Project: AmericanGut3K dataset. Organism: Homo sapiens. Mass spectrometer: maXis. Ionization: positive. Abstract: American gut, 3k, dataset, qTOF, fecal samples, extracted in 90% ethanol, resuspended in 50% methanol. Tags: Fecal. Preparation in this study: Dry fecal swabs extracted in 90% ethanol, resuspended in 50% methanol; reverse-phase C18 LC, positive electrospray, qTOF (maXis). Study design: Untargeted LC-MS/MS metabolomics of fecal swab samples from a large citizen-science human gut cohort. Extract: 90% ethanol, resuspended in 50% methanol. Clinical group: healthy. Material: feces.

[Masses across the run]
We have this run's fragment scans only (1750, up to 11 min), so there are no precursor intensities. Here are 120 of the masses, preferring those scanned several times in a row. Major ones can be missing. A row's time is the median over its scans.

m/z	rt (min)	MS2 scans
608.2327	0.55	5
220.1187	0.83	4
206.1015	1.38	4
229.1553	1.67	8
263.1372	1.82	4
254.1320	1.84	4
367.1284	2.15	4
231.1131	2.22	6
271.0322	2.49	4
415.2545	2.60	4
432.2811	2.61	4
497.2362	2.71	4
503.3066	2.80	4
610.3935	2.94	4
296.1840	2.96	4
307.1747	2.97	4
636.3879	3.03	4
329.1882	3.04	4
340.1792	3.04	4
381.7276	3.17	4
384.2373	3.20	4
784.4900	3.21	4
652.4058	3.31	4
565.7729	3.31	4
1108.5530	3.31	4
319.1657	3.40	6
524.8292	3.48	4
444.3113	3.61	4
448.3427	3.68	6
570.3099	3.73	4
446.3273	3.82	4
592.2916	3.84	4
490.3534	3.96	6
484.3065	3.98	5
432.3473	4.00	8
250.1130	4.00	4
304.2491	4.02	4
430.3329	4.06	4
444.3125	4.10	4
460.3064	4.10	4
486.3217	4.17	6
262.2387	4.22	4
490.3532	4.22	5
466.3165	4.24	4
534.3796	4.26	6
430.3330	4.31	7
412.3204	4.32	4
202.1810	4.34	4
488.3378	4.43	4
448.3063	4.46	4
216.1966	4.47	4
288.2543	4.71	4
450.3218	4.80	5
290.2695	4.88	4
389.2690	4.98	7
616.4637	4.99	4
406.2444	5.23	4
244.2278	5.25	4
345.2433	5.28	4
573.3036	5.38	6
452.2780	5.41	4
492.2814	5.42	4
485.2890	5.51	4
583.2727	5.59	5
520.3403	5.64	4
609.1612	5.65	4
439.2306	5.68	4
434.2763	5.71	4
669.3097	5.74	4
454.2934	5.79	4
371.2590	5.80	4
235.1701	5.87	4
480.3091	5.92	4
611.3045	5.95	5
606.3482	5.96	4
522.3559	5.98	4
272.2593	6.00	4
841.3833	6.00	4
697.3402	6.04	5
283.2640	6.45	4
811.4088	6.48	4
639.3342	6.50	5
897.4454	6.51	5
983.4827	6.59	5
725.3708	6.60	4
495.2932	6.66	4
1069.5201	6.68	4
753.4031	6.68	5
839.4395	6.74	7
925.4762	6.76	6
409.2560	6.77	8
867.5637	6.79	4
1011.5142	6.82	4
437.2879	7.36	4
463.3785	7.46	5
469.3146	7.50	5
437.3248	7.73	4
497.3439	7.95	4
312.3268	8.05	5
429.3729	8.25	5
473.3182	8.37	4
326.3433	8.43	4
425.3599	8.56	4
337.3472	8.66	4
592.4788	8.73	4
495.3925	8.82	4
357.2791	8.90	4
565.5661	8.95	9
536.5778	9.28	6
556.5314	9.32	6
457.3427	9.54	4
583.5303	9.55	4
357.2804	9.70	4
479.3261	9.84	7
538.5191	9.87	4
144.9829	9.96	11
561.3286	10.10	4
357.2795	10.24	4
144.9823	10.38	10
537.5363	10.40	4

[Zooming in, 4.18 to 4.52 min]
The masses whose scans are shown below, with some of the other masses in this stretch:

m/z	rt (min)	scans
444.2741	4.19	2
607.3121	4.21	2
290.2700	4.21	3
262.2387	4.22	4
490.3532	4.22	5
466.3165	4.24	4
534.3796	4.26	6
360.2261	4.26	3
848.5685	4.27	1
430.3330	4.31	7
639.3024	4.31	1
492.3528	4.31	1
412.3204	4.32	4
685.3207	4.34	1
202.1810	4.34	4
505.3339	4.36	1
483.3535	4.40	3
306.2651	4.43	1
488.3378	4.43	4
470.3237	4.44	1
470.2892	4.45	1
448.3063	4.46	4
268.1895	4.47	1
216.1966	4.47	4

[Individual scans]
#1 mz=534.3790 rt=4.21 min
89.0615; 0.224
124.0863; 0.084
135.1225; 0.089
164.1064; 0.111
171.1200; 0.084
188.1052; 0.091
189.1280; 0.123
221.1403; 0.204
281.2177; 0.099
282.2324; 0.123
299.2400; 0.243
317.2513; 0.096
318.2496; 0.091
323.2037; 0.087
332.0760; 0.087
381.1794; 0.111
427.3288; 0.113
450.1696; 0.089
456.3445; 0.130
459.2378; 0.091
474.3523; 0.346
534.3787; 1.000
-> Ion formula probably C31H52NO6+.

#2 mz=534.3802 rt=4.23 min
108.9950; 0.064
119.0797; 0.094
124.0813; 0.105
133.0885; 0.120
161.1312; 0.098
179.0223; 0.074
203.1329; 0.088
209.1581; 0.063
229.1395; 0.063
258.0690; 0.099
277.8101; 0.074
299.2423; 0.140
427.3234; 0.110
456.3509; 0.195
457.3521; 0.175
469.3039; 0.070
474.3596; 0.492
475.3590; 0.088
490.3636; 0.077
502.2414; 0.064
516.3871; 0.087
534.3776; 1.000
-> Ion formula probably C31H52NO6+. A better scan would help confirm this.

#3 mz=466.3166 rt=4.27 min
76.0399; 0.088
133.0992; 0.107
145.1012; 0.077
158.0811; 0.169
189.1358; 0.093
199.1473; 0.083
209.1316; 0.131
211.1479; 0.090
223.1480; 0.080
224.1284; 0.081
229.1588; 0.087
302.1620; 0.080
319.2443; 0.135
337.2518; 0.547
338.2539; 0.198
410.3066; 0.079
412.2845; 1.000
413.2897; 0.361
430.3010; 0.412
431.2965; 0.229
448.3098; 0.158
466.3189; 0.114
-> [M+H]+ of C26H43NO6, probably glycocholic acid, CC(CCC(=O)NCC(=O)O)C1CCC2C3C(O)CC4CC(O)CCC4(C)C3CC(O)C12C. (p = 0.86). Class: Steroids and steroid derivatives.
Fragment ions: 466.3189 precursor; 412.2845 C26H38NO3+ (3 H2O lost); 337.2518 C24H33O+; 229.1588 C16H21O+; 224.1284 C12H18NO3+; 223.1480 C17H19+; 211.1479 C16H19+; 209.1316 C16H17+; 199.1473 C15H19+; 158.0811 C7H12NO3+ (piece *C(C)CCC(=O)NCC(=O)O); 145.1012 C11H13+; 76.0399 C2H6NO2+
Candidates for C26H43NO6 [M+H]+, with the chance of each: glycocholic acid, CC(CCC(=O)NCC(=O)O)C1CCC2C3C(O)CC4CC(O)CCC4(C)C3CC(O)C12C, p=86%; not listed, p=14%

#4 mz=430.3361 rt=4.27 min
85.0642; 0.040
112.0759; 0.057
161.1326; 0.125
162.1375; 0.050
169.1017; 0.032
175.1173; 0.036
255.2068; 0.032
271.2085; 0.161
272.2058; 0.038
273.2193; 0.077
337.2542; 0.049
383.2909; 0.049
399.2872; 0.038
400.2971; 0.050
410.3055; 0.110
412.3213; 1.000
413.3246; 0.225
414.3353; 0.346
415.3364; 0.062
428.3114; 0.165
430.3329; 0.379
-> Fragments with one fitting formula: 161.1326 C12H17+, 112.0759 C6H10NO+. No confident formula. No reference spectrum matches.

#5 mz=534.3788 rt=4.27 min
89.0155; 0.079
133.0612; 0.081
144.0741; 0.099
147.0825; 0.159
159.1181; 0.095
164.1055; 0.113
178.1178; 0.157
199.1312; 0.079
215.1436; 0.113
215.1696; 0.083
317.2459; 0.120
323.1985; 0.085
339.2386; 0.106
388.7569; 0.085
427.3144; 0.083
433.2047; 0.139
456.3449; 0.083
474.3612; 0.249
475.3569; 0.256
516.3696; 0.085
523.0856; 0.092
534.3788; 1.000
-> Ion formula probably C31H52NO6+. A better scan would help confirm this.

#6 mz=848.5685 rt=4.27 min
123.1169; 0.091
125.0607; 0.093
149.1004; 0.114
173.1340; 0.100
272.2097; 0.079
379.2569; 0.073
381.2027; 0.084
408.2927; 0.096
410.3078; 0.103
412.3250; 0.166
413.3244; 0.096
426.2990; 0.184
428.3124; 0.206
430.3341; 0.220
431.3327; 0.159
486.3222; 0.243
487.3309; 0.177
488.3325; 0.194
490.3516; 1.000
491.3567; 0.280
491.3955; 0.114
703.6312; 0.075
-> Fragments with one fitting formula: 123.1169 C9H15+. No confident formula. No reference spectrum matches.

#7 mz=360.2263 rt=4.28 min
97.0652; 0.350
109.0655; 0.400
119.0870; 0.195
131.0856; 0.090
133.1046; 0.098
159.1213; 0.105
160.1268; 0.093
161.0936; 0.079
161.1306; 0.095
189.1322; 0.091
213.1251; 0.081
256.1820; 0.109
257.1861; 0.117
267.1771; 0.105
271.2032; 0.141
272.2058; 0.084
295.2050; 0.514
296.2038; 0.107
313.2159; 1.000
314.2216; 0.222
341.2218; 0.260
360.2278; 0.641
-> Fragments with one fitting formula: 131.0856 C10H11+, 109.0655 C7H9O+, 97.0652 C6H9O+. Ranked ion formulas (unconfirmed): C20H30N3O3+ 0.26. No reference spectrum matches.

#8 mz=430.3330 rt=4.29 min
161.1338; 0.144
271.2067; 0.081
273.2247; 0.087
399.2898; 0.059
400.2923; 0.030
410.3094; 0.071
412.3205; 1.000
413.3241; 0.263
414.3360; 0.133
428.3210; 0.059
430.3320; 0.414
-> Composition C27H44NO3+; not identified further. A better scan would help confirm this. (p = 0.92).
Fragment ions: 430.3320 precursor; 412.3205 C27H42NO2+ (H2O lost); 399.2898 C26H39O3+ (CH5N lost); 271.2067 C19H27O+

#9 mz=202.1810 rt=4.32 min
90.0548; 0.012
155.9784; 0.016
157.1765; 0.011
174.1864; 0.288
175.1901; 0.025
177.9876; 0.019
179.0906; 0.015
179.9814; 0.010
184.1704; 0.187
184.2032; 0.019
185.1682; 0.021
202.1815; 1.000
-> Mass differences fit H2O to 184.1704, CO to 174.1864. No confident formula. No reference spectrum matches.

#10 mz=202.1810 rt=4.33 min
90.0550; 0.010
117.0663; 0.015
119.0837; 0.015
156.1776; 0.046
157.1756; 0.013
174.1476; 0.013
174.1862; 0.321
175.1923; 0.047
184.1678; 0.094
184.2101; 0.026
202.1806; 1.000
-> Composition C11H24NO2+; not identified further. A better scan would help confirm this.

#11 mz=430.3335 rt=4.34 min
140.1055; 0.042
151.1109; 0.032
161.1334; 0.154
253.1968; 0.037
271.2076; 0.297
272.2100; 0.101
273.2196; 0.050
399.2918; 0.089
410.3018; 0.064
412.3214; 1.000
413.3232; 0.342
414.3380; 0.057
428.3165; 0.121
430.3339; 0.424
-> Ion formula probably C27H44NO3+. A better scan would help confirm this.

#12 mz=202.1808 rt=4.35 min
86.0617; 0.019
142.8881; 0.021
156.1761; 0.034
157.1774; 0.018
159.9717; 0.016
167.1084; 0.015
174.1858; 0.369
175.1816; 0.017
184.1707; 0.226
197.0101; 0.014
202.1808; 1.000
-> C11H24NO2+; most likely C11H23NO2 as [M+H]+. No structure assigned. A better scan would help confirm this. (p = 0.88).
Fragment ions: 202.1808 precursor; 174.1858 C10H24NO+ (CO lost)

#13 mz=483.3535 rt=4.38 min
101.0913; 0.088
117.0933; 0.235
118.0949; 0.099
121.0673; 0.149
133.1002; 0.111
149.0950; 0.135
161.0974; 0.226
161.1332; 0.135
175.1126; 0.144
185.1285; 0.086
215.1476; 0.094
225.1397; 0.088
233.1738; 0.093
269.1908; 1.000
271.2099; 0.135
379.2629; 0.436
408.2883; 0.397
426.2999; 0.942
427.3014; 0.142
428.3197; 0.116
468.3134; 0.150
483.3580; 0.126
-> Ion formula probably C24H51O9+.

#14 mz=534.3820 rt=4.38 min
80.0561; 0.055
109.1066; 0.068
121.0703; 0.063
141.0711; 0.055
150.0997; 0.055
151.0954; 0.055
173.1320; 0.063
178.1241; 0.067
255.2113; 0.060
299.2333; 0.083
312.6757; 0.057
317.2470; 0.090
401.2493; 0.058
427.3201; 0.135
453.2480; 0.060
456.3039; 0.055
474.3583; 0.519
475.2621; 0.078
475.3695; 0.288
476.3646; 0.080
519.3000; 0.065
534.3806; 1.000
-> Ion formula probably C31H52NO6+. A better scan would help confirm this.

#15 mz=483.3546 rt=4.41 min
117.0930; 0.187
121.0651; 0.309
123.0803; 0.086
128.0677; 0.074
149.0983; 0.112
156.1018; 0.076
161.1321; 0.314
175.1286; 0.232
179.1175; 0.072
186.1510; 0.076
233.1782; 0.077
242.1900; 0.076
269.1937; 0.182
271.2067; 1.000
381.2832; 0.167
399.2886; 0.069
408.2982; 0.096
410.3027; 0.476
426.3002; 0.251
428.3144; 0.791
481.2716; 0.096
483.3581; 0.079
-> Composition C24H51O9+; not identified further. A better scan would help confirm this. (p = 0.91).
Fragment ions: 410.3027 C24H42O5+•; 381.2832 C19H41O7+; 161.1321 C12H17+; 123.0803 C8H11O+; 121.0651 C8H9O+

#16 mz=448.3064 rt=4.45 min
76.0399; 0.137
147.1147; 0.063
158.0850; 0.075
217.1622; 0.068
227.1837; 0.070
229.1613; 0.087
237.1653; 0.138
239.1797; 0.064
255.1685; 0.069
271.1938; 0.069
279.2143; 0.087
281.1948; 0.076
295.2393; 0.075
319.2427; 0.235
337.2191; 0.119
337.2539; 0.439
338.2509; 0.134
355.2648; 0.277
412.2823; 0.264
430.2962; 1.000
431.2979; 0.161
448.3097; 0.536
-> Mass differences fit H2O to 430.2962. Fragments with one fitting formula: 76.0399 C2H6NO2+. No confident formula. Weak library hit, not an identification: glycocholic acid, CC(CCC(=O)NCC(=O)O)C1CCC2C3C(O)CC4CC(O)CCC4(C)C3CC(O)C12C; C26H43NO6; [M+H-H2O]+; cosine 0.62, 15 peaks.

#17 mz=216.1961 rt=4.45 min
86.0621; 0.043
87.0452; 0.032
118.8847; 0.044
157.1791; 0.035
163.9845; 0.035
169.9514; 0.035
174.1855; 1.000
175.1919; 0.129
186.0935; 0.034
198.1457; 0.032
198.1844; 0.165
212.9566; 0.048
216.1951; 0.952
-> C12H26NO2+; most likely C12H25NO2 as [M+H]+. No structure assigned. A better scan would help confirm this. (p = 0.91).
Fragment ions: 216.1951 precursor; 198.1844 C12H24NO+ (H2O lost); 174.1855 C10H24NO+ (C2H2O lost)
Candidates for C12H25NO2 [M+H]+, with the chance of each: CC(=O)NCCCCCCCCCCO (in silico), p=9%; CCCCCCCCN(CCO)C(C)=O (in silico), p=5%; not listed, p=86%

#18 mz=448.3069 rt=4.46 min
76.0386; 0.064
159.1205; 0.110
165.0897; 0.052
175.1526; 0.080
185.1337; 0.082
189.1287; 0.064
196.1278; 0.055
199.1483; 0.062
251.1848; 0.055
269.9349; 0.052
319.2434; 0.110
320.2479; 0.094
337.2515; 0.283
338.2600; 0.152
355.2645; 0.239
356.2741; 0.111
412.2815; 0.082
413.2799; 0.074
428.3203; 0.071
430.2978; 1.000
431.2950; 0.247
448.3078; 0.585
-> Ion formula probably C26H42NO5+. A better scan would help confirm this.

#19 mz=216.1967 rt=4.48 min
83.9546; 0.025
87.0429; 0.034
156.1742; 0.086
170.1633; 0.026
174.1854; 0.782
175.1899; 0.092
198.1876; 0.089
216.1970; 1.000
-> Mass differences fit C2H2O to 174.1854, C2H4O2 to 156.1742. Ranked ion formulas (unconfirmed): C12H26NO2+ 0.69. Under C12H26NO2+: assigned product ions: 174.1854 C10H24NO+, 156.1742 C10H22N+, 87.0429 C4H7O2+. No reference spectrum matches.

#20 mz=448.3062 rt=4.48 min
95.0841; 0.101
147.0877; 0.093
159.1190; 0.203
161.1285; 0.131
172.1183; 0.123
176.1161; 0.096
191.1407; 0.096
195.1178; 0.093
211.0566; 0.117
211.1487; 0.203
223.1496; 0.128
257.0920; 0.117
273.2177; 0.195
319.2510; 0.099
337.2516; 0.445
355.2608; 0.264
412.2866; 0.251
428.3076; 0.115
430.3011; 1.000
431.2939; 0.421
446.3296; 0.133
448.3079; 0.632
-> Composition C26H42NO5+; not identified further.

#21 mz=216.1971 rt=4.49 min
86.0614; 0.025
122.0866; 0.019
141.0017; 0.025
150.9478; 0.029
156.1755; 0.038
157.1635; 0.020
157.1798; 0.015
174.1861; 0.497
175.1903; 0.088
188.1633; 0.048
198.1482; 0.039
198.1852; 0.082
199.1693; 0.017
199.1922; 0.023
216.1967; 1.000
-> Composition C12H26NO2+; not identified further. A better scan would help confirm this.

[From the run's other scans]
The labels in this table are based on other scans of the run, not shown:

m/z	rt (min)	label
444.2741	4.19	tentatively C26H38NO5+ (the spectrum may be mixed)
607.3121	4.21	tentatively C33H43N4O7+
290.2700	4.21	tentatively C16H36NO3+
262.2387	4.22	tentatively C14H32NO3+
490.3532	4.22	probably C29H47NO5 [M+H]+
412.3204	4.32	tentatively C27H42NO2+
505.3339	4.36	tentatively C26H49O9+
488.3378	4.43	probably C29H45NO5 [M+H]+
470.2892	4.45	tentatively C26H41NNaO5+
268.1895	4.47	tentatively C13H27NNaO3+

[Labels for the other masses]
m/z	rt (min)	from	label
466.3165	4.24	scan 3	likely glycocholic acid, C26H43NO6 [M+H]+
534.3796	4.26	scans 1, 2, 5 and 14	tentatively C31H52NO6+
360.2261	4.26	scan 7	unlabelled
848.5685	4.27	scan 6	unlabelled
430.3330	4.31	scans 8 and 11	probably C27H44NO3+
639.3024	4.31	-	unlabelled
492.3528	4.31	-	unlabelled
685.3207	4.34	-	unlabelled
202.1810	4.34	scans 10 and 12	probably C11H23NO2 [M+H]+
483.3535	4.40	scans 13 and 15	tentatively C24H51O9+
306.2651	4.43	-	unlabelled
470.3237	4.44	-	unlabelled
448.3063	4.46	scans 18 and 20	tentatively C26H42NO5+
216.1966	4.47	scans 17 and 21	probably C12H25NO2 [M+H]+